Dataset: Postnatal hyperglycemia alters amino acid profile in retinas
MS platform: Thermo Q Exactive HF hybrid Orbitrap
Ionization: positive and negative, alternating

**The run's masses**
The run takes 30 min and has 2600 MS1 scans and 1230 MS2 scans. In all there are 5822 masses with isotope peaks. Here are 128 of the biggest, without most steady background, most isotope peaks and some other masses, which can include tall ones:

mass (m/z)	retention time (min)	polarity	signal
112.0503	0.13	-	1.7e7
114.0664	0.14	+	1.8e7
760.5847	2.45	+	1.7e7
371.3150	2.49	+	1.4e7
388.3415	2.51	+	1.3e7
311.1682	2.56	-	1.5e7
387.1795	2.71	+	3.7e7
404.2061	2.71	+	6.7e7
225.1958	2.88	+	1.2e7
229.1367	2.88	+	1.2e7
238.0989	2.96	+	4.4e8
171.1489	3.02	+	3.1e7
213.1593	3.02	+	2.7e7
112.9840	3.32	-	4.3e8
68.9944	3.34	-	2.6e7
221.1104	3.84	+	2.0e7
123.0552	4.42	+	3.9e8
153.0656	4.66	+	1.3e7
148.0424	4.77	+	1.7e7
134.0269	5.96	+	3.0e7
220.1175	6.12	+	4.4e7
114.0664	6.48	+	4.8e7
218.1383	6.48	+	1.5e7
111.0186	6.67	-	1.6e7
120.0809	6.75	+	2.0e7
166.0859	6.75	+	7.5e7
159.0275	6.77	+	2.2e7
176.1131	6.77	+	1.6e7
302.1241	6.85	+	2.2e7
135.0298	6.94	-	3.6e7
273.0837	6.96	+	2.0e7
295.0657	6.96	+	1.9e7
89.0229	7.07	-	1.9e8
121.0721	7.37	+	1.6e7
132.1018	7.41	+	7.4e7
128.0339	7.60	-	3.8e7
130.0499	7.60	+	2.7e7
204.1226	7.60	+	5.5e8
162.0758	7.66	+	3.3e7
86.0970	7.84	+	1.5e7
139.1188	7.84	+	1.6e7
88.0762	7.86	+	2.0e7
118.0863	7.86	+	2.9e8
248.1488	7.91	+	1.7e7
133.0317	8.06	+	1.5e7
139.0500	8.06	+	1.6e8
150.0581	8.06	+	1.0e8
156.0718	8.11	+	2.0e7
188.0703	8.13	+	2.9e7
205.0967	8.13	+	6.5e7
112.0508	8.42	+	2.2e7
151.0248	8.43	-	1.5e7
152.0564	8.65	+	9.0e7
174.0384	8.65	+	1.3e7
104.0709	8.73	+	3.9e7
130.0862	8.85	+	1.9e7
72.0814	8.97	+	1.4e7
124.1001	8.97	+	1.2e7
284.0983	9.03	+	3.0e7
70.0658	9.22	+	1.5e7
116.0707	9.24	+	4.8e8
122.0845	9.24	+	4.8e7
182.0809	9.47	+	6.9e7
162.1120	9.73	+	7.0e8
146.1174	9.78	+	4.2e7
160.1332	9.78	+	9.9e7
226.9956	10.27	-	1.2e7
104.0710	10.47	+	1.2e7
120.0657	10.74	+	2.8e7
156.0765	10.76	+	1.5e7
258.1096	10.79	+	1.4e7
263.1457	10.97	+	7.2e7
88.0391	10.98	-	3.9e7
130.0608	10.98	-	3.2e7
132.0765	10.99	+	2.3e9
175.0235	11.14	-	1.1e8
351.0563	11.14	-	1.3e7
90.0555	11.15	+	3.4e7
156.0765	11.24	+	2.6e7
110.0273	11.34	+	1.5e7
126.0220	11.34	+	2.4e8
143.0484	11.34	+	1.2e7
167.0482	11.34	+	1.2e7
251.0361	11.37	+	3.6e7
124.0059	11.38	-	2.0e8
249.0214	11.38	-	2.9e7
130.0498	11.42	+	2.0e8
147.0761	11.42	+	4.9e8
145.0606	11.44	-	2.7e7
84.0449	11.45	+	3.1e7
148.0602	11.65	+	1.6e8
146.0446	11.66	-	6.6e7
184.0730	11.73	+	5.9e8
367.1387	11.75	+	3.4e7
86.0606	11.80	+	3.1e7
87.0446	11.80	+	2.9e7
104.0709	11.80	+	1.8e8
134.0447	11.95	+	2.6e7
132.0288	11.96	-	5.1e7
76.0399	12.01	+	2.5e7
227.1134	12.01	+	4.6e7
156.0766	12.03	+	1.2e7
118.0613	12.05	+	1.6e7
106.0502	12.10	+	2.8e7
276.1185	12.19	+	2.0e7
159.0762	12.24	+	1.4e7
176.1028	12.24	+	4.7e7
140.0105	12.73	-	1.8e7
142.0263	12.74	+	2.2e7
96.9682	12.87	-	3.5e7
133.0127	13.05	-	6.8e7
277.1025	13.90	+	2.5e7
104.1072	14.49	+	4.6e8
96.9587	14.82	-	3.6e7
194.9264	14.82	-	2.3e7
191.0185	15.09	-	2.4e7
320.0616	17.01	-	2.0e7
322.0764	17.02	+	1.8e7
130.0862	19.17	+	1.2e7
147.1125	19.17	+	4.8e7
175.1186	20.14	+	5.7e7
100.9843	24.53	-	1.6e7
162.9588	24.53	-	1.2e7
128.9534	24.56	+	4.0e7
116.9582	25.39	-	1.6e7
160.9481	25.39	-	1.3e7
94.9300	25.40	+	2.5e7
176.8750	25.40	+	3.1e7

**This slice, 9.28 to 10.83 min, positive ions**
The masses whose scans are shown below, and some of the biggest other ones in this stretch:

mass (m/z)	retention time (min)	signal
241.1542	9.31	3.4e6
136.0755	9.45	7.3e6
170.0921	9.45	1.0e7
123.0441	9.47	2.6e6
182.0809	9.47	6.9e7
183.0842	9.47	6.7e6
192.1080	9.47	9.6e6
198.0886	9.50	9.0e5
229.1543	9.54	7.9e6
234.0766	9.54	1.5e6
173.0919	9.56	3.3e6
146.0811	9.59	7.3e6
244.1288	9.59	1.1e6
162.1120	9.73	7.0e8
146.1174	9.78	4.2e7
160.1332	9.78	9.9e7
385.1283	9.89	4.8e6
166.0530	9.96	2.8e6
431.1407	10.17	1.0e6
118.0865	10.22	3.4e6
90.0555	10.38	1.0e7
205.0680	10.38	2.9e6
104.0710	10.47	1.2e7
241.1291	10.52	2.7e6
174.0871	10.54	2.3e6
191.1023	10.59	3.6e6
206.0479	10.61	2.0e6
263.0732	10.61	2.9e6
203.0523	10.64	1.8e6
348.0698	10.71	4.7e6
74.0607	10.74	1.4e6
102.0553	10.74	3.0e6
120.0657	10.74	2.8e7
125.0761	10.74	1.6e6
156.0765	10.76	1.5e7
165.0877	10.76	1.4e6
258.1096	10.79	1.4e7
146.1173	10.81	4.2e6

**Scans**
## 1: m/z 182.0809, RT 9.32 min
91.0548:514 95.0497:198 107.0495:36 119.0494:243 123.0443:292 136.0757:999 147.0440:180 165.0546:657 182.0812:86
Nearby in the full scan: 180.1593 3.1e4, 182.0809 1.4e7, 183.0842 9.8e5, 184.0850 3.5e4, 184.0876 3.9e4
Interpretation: [M+H]+, C9H11NO3, c1cc(O)ccc1CC(N)C(=O)O, Tyrosine [level 2]. (Organic acids and derivatives > Carboxylic acids and derivatives).
Assigned peaks: 91.0548 = C7H7+ (C2H5NO3 lost) | 95.0497 = C6H7O+ (C3H5NO2 lost) | 107.0495 = C7H7O+ (C2H5NO2 lost) | 119.0494 = C8H7O+ (CH5NO2 lost) | 123.0443 = C7H7O2+ (C2H5NO lost) | 136.0757 = C8H10NO+ (CH2O2 lost) | 147.0440 = C9H7O2+ (H2O + NH3 lost) | 165.0546 = C9H9O3+ (NH3 lost) | 182.0812 = precursor

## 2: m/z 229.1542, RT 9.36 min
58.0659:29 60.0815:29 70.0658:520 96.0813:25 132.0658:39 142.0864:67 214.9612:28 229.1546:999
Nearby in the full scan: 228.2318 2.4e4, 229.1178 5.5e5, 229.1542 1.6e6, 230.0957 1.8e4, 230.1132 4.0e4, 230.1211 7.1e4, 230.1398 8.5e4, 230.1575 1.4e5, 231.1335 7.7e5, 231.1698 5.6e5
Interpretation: Composition C11H21N2O3+; not identified further. Confidence 0.99. Class: Carboxylic acids and derivatives.
Assigned peaks: 58.0659 = C3H8N+ | 60.0815 = C3H10N+ | 70.0658 = C4H8N+ | 96.0813 = C6H10N+ | 132.0658 = C5H10NO3+ (C6H11N lost) | 142.0864 = C7H12NO2+ (C4H9NO lost) | 229.1546 = precursor

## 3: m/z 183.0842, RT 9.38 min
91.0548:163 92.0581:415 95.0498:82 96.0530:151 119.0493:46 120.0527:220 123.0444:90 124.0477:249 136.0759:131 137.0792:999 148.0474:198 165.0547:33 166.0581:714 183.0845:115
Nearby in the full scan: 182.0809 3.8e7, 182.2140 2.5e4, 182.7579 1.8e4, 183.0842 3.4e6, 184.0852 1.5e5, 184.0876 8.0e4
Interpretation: Composition C9H12NO3+; not identified further. The selected precursor is its M+1 isotope peak.

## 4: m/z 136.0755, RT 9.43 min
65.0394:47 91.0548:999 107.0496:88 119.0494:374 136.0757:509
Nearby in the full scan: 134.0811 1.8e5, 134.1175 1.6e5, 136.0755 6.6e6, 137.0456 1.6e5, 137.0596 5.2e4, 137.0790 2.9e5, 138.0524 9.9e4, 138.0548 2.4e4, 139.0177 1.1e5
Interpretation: Appears at about the same time as scan 1, whose fragments include this mass, so it may be a piece formed before the scan. Going by this scan only: Composition C8H10NO+; not identified further. Confidence 1.00.
Assigned peaks: 65.0394 = C5H5+ (C3H5NO lost) | 91.0548 = C7H7+ (CH3NO lost) | 107.0496 = C7H7O+ (CH3N lost) | 119.0494 = C8H7O+ (NH3 lost) | 136.0757 = precursor

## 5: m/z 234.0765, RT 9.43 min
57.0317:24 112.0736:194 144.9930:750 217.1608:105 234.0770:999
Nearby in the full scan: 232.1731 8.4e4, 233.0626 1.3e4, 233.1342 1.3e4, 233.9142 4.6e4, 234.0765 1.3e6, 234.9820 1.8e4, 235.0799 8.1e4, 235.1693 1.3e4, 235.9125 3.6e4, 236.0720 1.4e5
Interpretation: Best ion formula, uncertain: C7H17NNaO4S+. Confidence 0.81. Class: Organic sulfonic acids and derivatives.
Possible structures for C7H17NO4S [M+Na]+ (probability): 0.20 C[N+](C)(CCO)CCCS(=O)(=O)[O-] | 0.80 none of these
Assigned peaks: 112.0736 = C4H11NNaO+ | 144.9930 = C3H6NaO3S+ (C4H11NO lost) | 234.0770 = precursor

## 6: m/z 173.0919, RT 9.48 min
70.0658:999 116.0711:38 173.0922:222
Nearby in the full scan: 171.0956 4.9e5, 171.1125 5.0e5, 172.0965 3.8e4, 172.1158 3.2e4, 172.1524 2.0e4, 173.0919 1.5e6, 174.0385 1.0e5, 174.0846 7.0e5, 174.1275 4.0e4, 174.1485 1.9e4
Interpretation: Ion C7H13N2O3+, likely [M+H]+ of C7H12N2O3; structure open. Confidence 0.77. Class: Carboxylic acids and derivatives.
Possible structures for C7H12N2O3 [M+H]+ (probability): 0.44 Glycyl-L-proline, NCC(=O)N1CCCC1C(=O)O | 0.56 none of these
Assigned peaks: 70.0658 = C4H8N+ | 173.0922 = precursor

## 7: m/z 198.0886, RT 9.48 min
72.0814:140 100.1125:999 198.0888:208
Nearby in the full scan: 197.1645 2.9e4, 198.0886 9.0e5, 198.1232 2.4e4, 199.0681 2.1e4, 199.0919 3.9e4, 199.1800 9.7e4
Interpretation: Best ion formula, uncertain: C6H17NO4P+. Confidence 0.66.
Assigned peaks: 72.0814 = C4H10N+ | 100.1125 = C6H14N+ (H3PO4 lost) | 198.0888 = precursor

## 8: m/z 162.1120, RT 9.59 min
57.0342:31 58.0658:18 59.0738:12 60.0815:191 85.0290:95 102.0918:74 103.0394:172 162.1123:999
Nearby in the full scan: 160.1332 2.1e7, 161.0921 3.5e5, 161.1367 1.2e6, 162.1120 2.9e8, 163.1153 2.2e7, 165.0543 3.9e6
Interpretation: Composition C7H16NO3+; not identified further. Confidence 1.00.
Assigned peaks: 57.0342 = C3H5O+ | 58.0658 = C3H8N+ | 60.0815 = C3H10N+ | 85.0290 = C4H5O2+ | 102.0918 = C5H12NO+ (C2H4O2 lost) | 103.0394 = C4H7O3+ (C3H9N lost) | 162.1123 = precursor

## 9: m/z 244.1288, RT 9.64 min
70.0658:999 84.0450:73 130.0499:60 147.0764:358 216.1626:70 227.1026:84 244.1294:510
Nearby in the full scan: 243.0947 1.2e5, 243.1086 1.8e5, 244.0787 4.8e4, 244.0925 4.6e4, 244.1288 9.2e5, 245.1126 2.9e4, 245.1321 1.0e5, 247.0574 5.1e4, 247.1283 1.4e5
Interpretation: Likely Pro-Gln, NC(=O)CCC(NC(=O)C1CCCN1)C(=O)O or a close isomer (C10H17N3O4, [M+H]+). Confidence 0.83. Class: Carboxylic acids and derivatives.
Assigned peaks: 70.0658 = C4H8N+ | 84.0450 = C4H6NO+ | 130.0499 = C5H8NO3+ | 147.0764 = C5H11N2O3+ (C5H7NO lost) | 227.1026 = C10H15N2O4+ (NH3 lost) | 244.1294 = precursor

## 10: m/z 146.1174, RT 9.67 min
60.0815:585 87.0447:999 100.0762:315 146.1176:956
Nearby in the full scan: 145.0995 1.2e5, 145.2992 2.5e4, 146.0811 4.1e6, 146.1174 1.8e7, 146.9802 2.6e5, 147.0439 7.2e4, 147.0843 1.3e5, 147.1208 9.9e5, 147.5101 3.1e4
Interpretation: Composition C7H16NO2+; not identified further. Confidence 1.00.
Possible structures for C7H16NO2 [M]+ (probability): 0.42 Acetylcholine, CC(=O)OCC[N+](C)(C)C | 0.13 Deoxycarnitine, C[N+](C)(C)CCCC(=O)O | 0.45 none of these
Assigned peaks: 60.0815 = C3H10N+ (C4H6O2 lost) | 87.0447 = C4H7O2+ (C3H9N lost) | 100.0762 = C5H10NO+ (C2H6O lost) | 146.1176 = precursor

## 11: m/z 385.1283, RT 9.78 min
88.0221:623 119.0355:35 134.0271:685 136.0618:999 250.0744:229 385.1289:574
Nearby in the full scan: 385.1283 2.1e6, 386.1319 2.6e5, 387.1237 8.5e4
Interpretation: C14H20N6O5S, seen as [M+H]+. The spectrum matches S-adenosylhomocysteine, C1(n2cnc3c(N)ncnc32)OC(CSCCC(N)C(=O)O)C(O)C1O (MSI level 2). (Nucleosides, nucleotides, and analogues > 5-deoxyribonucleosides).
Assigned peaks: 88.0221 = C3H6NS+ | 119.0355 = C5H3N4+ | 134.0271 = C4H8NO2S+ (piece *SCCC(N)C(=O)O) | 136.0618 = C5H6N5+ protonated adenine | 250.0744 = C9H16NO5S+ (piece *C1OC(CSCCC(N)C(=O)O)C(O)C1O) | 385.1289 = precursor

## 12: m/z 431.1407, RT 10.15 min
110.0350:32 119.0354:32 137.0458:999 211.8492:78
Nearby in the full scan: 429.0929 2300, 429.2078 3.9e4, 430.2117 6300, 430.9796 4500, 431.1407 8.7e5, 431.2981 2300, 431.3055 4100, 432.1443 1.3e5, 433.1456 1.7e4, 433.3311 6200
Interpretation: Best ion formula, uncertain: C16H23N4O10+. Confidence 0.77.
Possible structures for C16H22N4O10 [M+H]+ (probability): 0.08 O=c1[nH]cnc2c1ncn2C1OC(CO)C(OC2OC(CO)C(O)C(O)C2O)C1O | 0.08 O=c1[nH]cnc2c1ncn2C1OC(CO)C(O)C1OC1OC(CO)C(O)C(O)C1O | 0.84 none of these
Assigned peaks: 137.0458 = C5H5N4O+

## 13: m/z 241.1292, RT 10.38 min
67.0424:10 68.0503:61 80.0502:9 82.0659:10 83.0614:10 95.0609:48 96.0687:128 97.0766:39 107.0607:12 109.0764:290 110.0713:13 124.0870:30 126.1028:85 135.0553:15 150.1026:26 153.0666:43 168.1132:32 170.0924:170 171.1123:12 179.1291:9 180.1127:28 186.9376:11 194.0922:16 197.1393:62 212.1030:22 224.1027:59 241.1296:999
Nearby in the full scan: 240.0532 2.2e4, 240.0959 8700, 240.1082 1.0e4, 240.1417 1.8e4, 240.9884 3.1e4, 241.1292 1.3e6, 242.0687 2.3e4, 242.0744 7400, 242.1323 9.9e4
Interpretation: [M+H]+, C10H16N4O3, Cn1cncc1CC(N=C(O)CCN)C(=O)O, Anserine [level 2]. Belongs to Peptidomimetics.
Assigned peaks: 68.0503 = C4H6N+ | 82.0659 = C5H8N+ | 83.0614 = C4H7N2+ (piece *c1cncn1C) | 95.0609 = C5H7N2+ (piece *Cc1cncn1C) | 97.0766 = C5H9N2+ (piece *Cc1cncn1C) | 107.0607 = C6H7N2+ | 109.0764 = C6H9N2+ | 124.0870 = C6H10N3+ | 126.1028 = C6H12N3+ | 135.0553 = C7H7N2O+ | 150.1026 = C8H12N3+ (C2H5NO3 lost) | 153.0666 = C7H9N2O2+ (piece *C(Cc1cncn1C)C(=O)O) | 168.1132 = C8H14N3O+ (C2H3NO2 lost) | 170.0924 = C7H12N3O2+ (C3H5NO lost) | 179.1291 = C9H15N4+ (CH2O3 lost) | 180.1127 = C9H14N3O+ (CH3NO2 lost) | 194.0922 = C9H12N3O2+ (CH5NO lost) | 197.1393 = C9H17N4O+ (CO2 lost) | 212.1030 = C9H14N3O3+ (CH3N lost) | 224.1027 = C10H14N3O3+ (NH3 lost) | 241.1296 = precursor

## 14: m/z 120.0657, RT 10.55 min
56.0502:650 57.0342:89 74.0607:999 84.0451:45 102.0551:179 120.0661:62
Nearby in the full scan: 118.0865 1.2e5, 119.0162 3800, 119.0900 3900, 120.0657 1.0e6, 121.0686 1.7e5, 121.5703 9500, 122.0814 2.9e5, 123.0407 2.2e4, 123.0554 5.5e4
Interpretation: Neutral formula C4H9NO3 ([M+H]+); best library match threonine, SMILES CC(O)C(N)C(=O)O. (Organic acids and derivatives > Carboxylic acids and derivatives).
Assigned peaks: 56.0502 = C3H6N+ (CH2O2 + H2O lost) | 57.0342 = C3H5O+ (CH5NO2 lost) | 74.0607 = C3H8NO+ (CH2O2 lost) | 84.0451 = C4H6NO+ (2 H2O lost) | 102.0551 = C4H8NO2+ (H2O lost) | 120.0661 = precursor

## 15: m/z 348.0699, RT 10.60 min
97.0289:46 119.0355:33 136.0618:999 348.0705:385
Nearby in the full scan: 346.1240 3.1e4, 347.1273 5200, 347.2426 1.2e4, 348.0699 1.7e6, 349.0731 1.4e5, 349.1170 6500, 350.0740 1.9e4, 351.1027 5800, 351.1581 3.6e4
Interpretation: C10H14N5O7P, seen as [M+H]+. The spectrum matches adenosine 5'-monophosphate, Nc1ncnc2c1ncn2C1OC(COP(=O)(O)O)C(O)C1O (MSI level 2). The spectrum does not separate it from 3'-AMP (Nc1ncnc2c1ncn2C1OC(CO)C(OP(=O)(O)O)C1O).
Assigned peaks: 97.0289 = C5H5O2+ | 119.0355 = C5H3N4+ | 136.0618 = C5H6N5+ | 348.0705 = precursor

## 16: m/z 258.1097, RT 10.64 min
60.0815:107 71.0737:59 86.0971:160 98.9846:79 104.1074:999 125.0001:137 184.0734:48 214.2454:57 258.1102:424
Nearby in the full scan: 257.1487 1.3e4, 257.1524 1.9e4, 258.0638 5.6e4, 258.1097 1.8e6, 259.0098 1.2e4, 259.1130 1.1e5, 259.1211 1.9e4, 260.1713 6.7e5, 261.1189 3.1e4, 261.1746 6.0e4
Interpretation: Putatively Glycero-3-phosphocholine (C8H20NO6P, [M+H]+): C[N+](C)(C)CCOP(=O)([O-])OCC(O)CO. Class: Glycerophospholipids.
Assigned peaks: 60.0815 = C3H10N+ | 86.0971 = C5H12N+ | 98.9846 = H4O4P+ | 104.1074 = C5H14NO+ | 125.0001 = C2H6O4P+ | 184.0734 = C5H15NO4P+ (C3H6O2 lost) | 258.1102 = precursor

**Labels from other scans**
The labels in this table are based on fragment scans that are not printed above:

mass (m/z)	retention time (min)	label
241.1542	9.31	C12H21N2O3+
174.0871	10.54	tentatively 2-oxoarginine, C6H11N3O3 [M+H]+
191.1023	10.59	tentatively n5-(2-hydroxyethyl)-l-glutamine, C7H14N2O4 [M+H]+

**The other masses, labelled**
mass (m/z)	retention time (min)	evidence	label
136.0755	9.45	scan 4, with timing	C8H10NO+, probably an in-source fragment of the molecule that gives 182.0809 (putatively Tyrosine)
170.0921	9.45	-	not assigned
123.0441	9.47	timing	probably an in-source fragment of the molecule that gives 182.0809 (putatively Tyrosine)
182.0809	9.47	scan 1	putatively Tyrosine, C9H11NO3 [M+H]+
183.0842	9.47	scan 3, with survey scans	probably an isotope peak of 182.0809
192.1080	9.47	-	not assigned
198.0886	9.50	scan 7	tentatively C6H17NO4P+
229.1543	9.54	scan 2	C11H21N2O3+
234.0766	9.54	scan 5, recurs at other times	tentatively C7H17NNaO4S+ (perhaps background, or a peak's tail)
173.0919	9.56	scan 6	probably C7H12N2O3 [M+H]+
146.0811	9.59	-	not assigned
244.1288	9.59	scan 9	likely Pro-Gln or an isomer, C10H17N3O4 [M+H]+
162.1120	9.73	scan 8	C7H16NO3+
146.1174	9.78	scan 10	C7H16NO2+
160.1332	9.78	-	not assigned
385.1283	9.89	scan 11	putatively S-adenosylhomocysteine, C14H20N6O5S [M+H]+
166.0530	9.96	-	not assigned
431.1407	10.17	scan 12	tentatively C16H23N4O10+
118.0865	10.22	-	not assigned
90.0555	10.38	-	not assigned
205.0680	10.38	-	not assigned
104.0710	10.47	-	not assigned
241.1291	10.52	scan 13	putatively Anserine, C10H16N4O3 [M+H]+
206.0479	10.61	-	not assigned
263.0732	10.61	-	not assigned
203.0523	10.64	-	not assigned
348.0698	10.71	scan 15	putatively adenosine 5'-monophosphate or an isomer, C10H14N5O7P [M+H]+
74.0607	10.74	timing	probably an in-source fragment of the molecule that gives 120.0657 (putatively threonine)
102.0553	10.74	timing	probably [M+H-H2O]+ of the molecule that gives 120.0657 (putatively threonine)
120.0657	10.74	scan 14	putatively threonine, C4H9NO3 [M+H]+
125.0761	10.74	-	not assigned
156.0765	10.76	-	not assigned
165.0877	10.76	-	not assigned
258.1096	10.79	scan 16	putatively Glycero-3-phosphocholine, C8H20NO6P [M+H]+
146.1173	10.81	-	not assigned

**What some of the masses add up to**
- At 9.47 min, 3 masses probably come from one molecule, putatively Tyrosine (C9H11NO3): 182.0809 [M+H]+, 123.0441 fragment and 136.0755 fragment.
- At 10.74 min, 3 masses probably come from one molecule, putatively threonine (C4H9NO3): 120.0657 [M+H]+, 102.0553 [M+H-H2O]+ and 74.0607 fragment.